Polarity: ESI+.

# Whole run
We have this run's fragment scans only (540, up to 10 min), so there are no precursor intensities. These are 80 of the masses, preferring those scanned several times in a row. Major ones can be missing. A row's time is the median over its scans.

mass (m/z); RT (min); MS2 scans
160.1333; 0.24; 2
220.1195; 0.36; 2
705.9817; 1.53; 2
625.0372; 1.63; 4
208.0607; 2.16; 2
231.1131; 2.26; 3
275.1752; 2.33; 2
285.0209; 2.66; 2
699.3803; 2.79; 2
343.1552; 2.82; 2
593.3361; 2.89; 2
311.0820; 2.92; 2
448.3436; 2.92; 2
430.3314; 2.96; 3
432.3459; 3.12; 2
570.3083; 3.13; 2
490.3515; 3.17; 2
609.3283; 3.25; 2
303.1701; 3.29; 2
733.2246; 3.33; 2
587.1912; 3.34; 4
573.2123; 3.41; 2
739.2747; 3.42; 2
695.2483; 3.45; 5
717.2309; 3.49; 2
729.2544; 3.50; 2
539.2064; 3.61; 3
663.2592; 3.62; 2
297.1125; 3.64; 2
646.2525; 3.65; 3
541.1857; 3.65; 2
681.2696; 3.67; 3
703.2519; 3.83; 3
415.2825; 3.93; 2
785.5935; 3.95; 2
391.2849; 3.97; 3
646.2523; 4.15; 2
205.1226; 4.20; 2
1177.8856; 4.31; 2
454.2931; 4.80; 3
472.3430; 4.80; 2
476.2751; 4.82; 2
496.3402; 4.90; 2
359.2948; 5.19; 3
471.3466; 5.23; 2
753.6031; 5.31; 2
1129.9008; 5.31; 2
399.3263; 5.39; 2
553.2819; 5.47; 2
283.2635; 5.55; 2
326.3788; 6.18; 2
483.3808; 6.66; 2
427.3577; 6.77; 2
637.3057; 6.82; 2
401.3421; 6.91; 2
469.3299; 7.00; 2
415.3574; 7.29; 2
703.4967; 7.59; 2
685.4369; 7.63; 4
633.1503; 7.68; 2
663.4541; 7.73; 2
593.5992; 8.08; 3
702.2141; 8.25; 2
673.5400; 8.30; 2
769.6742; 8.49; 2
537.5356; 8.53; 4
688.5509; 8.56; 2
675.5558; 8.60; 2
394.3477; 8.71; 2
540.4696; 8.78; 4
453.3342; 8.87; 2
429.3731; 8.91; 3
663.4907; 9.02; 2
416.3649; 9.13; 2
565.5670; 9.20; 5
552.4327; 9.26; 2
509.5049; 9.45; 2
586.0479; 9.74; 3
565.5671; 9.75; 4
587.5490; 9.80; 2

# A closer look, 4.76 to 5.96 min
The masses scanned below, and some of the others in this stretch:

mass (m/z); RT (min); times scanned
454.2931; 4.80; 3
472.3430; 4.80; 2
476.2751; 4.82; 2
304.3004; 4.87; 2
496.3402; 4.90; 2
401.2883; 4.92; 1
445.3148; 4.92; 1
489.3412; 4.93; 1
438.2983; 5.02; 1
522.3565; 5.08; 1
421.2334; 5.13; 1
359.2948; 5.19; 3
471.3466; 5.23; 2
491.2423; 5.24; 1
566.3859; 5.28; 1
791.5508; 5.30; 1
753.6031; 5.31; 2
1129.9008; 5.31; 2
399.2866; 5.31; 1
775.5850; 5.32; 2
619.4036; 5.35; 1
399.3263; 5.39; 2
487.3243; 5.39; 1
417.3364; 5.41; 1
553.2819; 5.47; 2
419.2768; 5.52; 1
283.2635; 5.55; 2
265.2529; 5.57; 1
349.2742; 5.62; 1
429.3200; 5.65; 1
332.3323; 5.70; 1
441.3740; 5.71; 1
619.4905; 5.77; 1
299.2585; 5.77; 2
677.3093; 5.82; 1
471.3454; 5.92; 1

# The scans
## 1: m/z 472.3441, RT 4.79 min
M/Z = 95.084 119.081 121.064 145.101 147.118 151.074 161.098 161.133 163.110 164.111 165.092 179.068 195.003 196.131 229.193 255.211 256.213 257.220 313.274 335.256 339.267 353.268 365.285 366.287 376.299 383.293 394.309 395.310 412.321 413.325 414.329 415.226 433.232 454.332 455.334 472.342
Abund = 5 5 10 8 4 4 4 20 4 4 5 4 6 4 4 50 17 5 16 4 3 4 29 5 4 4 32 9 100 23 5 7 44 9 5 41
Best ion formula, uncertain: C29H46NO4+.
Assigned peaks: 121.064 C8H9O+; 145.101 C11H13+; 161.133 C12H17+; 255.211 C19H27+; 313.274 C19H37O3+; 353.268 C21H37O4+; 365.285 C26H37O+; 394.309 C24H42O4+•; 412.321 C27H42NO2+ (C2H4O2 lost); 454.332 C29H44NO3+ (H2O lost); 472.342 precursor

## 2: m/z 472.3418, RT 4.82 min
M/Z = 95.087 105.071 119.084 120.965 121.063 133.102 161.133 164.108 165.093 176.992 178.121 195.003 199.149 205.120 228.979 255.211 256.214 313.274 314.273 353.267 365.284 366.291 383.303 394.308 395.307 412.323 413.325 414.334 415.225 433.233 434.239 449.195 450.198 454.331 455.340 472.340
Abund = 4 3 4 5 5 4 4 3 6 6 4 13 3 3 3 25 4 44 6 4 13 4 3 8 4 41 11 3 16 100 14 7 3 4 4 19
Best ion formula, uncertain: C29H46NO4+. Some main peaks are unassigned, so the spectrum may be mixed.

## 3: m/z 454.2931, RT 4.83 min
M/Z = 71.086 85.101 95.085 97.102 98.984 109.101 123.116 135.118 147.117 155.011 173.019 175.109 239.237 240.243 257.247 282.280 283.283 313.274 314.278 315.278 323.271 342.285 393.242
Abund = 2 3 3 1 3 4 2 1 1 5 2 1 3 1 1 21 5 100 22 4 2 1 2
Lipid: LPE 16:0 (C21H44NO7P, [M+H]+).
Assigned peaks: 155.011 C3H8O5P+; 282.280 C18H36NO+; 313.274 C19H37O3+

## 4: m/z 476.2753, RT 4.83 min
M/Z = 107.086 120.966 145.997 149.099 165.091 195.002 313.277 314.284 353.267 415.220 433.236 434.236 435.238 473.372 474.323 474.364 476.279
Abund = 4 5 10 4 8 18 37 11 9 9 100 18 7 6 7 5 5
Elutes with scan 3, and the two masses fit one molecule, C21H44NO7P, as [M+H]+ there and [M+Na]+ here. The ion is then C21H44NNaO7P+.

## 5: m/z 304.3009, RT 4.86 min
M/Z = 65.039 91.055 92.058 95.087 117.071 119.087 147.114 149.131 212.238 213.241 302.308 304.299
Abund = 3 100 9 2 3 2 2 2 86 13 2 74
Benzododecinium, CCCCCCCCCCCC[N+](C)(C)Cc1ccccc1 or a close isomer (C21H38N, [M]+). Class: Benzene and substituted derivatives.
Assigned peaks: 91.055 C7H7+; 212.238 C14H30N+ (C7H8 lost); 304.299 precursor

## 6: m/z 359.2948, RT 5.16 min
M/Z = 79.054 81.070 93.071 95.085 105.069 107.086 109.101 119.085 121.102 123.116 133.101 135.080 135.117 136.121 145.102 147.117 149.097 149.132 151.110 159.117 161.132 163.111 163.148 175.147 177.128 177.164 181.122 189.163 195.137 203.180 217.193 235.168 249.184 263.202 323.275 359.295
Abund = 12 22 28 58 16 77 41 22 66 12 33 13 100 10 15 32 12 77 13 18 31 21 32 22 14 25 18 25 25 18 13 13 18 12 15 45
Tentatively Lithocholic acid, CC(CCC(=O)O)C1CCC2C3CCC4CC(O)CCC4(C)C3CCC12C (C24H40O3, [M+H-H2O]+). Class: Steroids and steroid derivatives.
Assigned peaks: 79.054 C6H7+; 81.070 C6H9+; 93.071 C7H9+; 95.085 C7H11+; 105.069 C8H9+; 107.086 C8H11+; 109.101 C8H13+; 119.085 C9H11+; 121.102 C9H13+; 133.101 C10H13+; 135.080 C9H11O+; 135.117 C10H15+; 145.102 C11H13+; 147.117 C11H15+; 149.097 C10H13O+; 149.132 C11H17+; 159.117 C12H15+; 161.132 C12H17+; 163.148 C12H19+; 177.128 C12H17O+; 177.164 C13H21+; 181.122 C11H17O2+; 189.163 C14H21+; 203.180 C15H23+; 249.184 C16H25O2+; 359.295 precursor
Structure candidates for C24H40O3 [M+H-H2O]+, most likely first: Lithocholic acid, CC(CCC(=O)O)C1CCC2C3CCC4CC(O)CCC4(C)C3CCC12C (60%); CC(CCC(=O)O)C1CCC2C3CCC4CCCC(O)C4(C)C3CCC12C (4%); 7alpha-Hydroxy-5beta-cholan-24-oic Acid, CC(CCC(=O)O)C1CCC2C3C(O)CC4CCCCC4(C)C3CCC12C (3%); something else (33%)

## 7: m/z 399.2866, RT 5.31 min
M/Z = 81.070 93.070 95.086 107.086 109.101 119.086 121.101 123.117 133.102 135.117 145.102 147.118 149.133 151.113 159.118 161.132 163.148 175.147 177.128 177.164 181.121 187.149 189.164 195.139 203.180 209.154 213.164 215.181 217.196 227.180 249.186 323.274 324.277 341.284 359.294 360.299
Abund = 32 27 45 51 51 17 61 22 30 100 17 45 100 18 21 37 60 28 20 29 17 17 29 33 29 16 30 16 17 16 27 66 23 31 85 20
Putatively Lithocholic acid (C24H40O3, [M+Na]+): CC(CCC(=O)O)C1CCC2C3CCC4CC(O)CCC4(C)C3CCC12C. (Steroids and steroid derivatives).
Assigned peaks: 95.086 C7H11+; 107.086 C8H11+; 109.101 C8H13+; 119.086 C9H11+; 121.101 C9H13+; 123.117 C9H15+; 133.102 C10H13+; 135.117 C10H15+; 145.102 C11H13+; 147.118 C11H15+; 149.133 C11H17+; 151.113 C10H15O+; 161.132 C12H17+; 163.148 C12H19+; 177.128 C12H17O+; 177.164 C13H21+; 187.149 C14H19+; 189.164 C14H21+; 195.139 C12H19O2+; 203.180 C15H23+; 209.154 C13H21O2+; 213.164 C16H21+; 217.196 C16H25+; 227.180 C17H23+; 249.186 C16H25O2+; 323.274 C24H35+; 341.284 C24H37O+

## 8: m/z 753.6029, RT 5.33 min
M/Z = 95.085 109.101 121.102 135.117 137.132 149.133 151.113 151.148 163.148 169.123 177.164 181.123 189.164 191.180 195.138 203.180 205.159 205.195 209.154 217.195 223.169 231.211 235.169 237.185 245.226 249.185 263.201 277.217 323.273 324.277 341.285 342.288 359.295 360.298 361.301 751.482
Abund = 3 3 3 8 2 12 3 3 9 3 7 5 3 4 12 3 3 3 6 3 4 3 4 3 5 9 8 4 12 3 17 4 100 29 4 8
Composition C48H81O6+; not identified further. Class: Steroids and steroid derivatives.
Assigned peaks: 135.117 C10H15+; 149.133 C11H17+; 163.148 C12H19+; 177.164 C13H21+; 181.123 C11H17O2+; 191.180 C14H23+; 195.138 C12H19O2+; 209.154 C13H21O2+; 223.169 C14H23O2+; 245.226 C18H29+; 249.185 C16H25O2+; 263.201 C17H27O2+; 323.273 C24H35+; 341.285 C24H37O+; 359.295 C24H39O2+

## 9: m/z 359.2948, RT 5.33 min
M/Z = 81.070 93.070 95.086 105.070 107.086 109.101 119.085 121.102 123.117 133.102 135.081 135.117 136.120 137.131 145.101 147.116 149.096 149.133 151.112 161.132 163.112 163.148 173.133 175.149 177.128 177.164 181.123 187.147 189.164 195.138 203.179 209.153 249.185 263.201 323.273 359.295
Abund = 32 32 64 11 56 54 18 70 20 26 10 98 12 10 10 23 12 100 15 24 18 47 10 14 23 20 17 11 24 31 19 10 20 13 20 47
Composition C24H39O2+; not identified further. Class: Steroids and steroid derivatives.
Assigned peaks: 81.070 C6H9+; 93.070 C7H9+; 95.086 C7H11+; 105.070 C8H9+; 107.086 C8H11+; 109.101 C8H13+; 119.085 C9H11+; 121.102 C9H13+; 123.117 C9H15+; 133.102 C10H13+; 135.081 C9H11O+; 135.117 C10H15+; 145.101 C11H13+; 147.116 C11H15+; 149.096 C10H13O+; 149.133 C11H17+; 151.112 C10H15O+; 161.132 C12H17+; 163.112 C11H15O+; 163.148 C12H19+; 173.133 C13H17+; 175.149 C13H19+; 177.128 C12H17O+; 177.164 C13H21+; 181.123 C11H17O2+; 189.164 C14H21+; 195.138 C12H19O2+; 203.179 C15H23+; 249.185 C16H25O2+; 263.201 C17H27O2+ (C7H12 lost); 323.273 C24H35+ (2 H2O lost); 359.295 precursor

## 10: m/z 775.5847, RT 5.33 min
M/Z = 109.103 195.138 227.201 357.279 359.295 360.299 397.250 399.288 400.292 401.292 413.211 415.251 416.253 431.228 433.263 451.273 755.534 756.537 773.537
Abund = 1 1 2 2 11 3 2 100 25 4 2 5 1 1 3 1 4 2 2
Comes out with scan 7, and the two masses fit one molecule, C24H40O3, as [M+Na]+ there and [2M+Na]+ here. So this ion is probably C48H80NaO6+.
Assigned peaks: 359.295 C24H39O2+; 399.288 C24H40NaO3+

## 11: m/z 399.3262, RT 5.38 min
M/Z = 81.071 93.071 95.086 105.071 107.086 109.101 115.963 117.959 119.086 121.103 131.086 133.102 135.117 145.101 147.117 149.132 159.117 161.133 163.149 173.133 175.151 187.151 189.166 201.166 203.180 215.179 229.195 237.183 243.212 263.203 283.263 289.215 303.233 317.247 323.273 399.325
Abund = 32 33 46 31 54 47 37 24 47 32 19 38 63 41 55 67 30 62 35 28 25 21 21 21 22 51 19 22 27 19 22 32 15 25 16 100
Composition C27H43O2+; not identified further. Class: Steroids and steroid derivatives.
Assigned peaks: 81.071 C6H9+; 95.086 C7H11+; 107.086 C8H11+; 109.101 C8H13+; 119.086 C9H11+; 131.086 C10H11+; 133.102 C10H13+; 135.117 C10H15+; 145.101 C11H13+; 147.117 C11H15+; 149.132 C11H17+; 159.117 C12H15+; 161.133 C12H17+; 173.133 C13H17+; 203.180 C15H23+; 215.179 C16H23+; 229.195 C17H25+; 243.212 C18H27+; 283.263 C18H35O2+; 303.233 C20H31O2+ (C7H12 lost); 317.247 C21H33O2+ (C6H10 lost); 323.273 C24H35+ (C3H8O2 lost); 399.325 precursor

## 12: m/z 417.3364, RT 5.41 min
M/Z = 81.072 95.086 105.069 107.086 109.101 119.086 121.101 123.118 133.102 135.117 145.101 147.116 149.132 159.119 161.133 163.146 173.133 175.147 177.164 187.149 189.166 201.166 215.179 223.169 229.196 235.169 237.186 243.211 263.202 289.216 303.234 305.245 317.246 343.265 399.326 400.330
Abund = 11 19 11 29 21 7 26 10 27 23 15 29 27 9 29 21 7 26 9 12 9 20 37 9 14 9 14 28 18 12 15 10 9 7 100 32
Composition C27H45O3+; not identified further. Class: Steroids and steroid derivatives.
Assigned peaks: 95.086 C7H11+; 105.069 C8H9+; 107.086 C8H11+; 109.101 C8H13+; 119.086 C9H11+; 121.101 C9H13+; 133.102 C10H13+; 135.117 C10H15+; 145.101 C11H13+; 149.132 C11H17+; 161.133 C12H17+; 173.133 C13H17+; 177.164 C13H21+; 187.149 C14H19+; 215.179 C16H23+; 223.169 C14H23O2+; 229.196 C17H25+; 235.169 C15H23O2+; 237.186 C15H25O2+; 243.211 C18H27+; 263.202 C17H27O2+; 289.216 C19H29O2+; 399.326 C27H43O2+ (H2O lost)

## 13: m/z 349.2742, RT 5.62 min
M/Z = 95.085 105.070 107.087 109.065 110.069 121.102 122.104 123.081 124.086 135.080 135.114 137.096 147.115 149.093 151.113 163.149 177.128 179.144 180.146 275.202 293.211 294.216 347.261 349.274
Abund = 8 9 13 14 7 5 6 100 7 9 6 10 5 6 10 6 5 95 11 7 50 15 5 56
C22H37O3+; most likely C22H36O3 as [M+H]+. No structure assigned.
Assigned peaks: 95.085 C7H11+; 105.070 C8H9+; 109.065 C7H9O+; 121.102 C9H13+; 123.081 C8H11O+; 135.080 C9H11O+; 137.096 C9H13O+; 177.128 C12H17O+; 179.144 C12H19O+; 293.211 C18H29O3+ (C4H8 lost); 349.274 precursor
Structure candidates for C22H36O3 [M+H]+, most likely first: 12,15-Epoxy-13,14-dimethyleicosa-10,12,14-trienoic acid, CCCCCc1oc(C=CCCCCCCCCC(=O)O)c(C)c1C (38%); something else (62%)

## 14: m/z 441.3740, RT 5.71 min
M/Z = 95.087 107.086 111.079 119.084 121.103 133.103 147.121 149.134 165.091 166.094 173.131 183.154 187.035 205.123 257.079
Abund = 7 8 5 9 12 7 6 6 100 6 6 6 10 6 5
Best ion formula, uncertain: C30H49O2+.
Assigned peaks: 107.086 C8H11+; 165.091 C10H13O2+; 205.123 C13H17O2+

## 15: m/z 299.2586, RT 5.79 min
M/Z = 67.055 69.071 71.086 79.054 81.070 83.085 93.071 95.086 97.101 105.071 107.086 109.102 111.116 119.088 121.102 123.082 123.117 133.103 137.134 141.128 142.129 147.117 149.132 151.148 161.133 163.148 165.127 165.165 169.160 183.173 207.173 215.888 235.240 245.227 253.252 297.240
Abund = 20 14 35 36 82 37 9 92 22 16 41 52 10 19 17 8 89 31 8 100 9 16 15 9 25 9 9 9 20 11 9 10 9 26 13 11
Tentatively 10-Oxooctadecanoic acid, CCCCCCCCC(=O)CCCCCCCCC(=O)O (C18H34O3, [M+H]+). Class: Fatty Acyls.
Assigned peaks: 67.055 C5H7+; 71.086 C5H11+; 79.054 C6H7+; 81.070 C6H9+; 83.085 C6H11+; 95.086 C7H11+; 97.101 C7H13+; 105.071 C8H9+; 107.086 C8H11+; 109.102 C8H13+; 111.116 C8H15+; 121.102 C9H13+; 123.117 C9H15+; 141.128 C9H17O+; 147.117 C11H15+; 149.132 C11H17+; 151.148 C11H19+; 161.133 C12H17+; 163.148 C12H19+; 169.160 C11H21O+; 245.227 C18H29+ (3 H2O lost)
Structure candidates for C18H34O3 [M+H]+, most likely first: 10-Oxooctadecanoic acid, CCCCCCCCC(=O)CCCCCCCCC(=O)O (64%); something else (36%)

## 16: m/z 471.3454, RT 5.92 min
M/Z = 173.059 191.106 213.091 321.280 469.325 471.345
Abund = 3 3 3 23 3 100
Best ion formula, uncertain: C28H48NaO4+. A better scan would help confirm this.
Assigned peaks: 321.280 C21H37O2+; 471.345 precursor

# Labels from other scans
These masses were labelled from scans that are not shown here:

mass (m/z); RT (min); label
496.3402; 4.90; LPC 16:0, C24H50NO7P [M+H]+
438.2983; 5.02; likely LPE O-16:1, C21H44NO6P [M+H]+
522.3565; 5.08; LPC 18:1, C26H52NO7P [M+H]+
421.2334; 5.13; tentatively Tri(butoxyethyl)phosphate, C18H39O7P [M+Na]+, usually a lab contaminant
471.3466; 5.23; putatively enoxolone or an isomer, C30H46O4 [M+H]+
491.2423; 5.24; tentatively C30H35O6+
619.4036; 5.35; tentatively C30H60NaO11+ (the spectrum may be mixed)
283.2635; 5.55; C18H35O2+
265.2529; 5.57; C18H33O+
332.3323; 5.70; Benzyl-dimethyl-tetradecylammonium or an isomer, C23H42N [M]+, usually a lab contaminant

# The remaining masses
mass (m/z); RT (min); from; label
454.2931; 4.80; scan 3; LPE 16:0, C21H44NO7P [M+H]+
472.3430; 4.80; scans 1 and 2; tentatively C29H46NO4+
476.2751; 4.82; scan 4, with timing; probably [M+Na]+ of the molecule that gives 454.2931 (LPE 16:0)
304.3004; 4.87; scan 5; Benzododecinium or an isomer, C21H38N [M]+, usually a lab contaminant
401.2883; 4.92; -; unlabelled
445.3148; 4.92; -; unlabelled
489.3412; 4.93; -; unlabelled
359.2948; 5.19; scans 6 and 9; tentatively Lithocholic acid, C24H40O3 [M+H-H2O]+
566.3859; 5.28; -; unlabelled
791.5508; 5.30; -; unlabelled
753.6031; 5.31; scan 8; C48H81O6+
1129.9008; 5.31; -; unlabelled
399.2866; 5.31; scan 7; putatively Lithocholic acid, C24H40O3 [M+Na]+
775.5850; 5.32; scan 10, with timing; probably [2M+Na]+ of the molecule that gives 399.2866 (putatively Lithocholic acid)
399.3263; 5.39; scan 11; C27H43O2+
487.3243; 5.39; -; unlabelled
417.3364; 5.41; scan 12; C27H45O3+
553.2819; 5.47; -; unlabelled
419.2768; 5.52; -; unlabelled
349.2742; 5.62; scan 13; probably C22H36O3 [M+H]+
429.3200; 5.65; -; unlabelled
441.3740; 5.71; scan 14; tentatively C30H49O2+
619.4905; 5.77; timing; probably [2M+Na]+ of the molecule that gives 299.2585 (tentatively 10-Oxooctadecanoic acid)
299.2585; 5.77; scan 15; tentatively 10-Oxooctadecanoic acid, C18H34O3 [M+H]+
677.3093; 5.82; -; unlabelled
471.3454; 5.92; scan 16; tentatively C28H48NaO4+

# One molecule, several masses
- At 4.80 min, 2 masses probably come from one molecule, LPE 16:0 (C21H44NO7P): 454.2931 [M+H]+ and 476.2751 [M+Na]+.
- At 5.31 min, 2 masses probably come from one molecule, putatively Lithocholic acid (C24H40O3): 399.2866 [M+Na]+ and 775.5850 [2M+Na]+.
- At 5.77 min, 2 masses probably come from one molecule, tentatively 10-Oxooctadecanoic acid (C18H34O3): 299.2585 [M+H]+ and 619.4905 [2M+Na]+.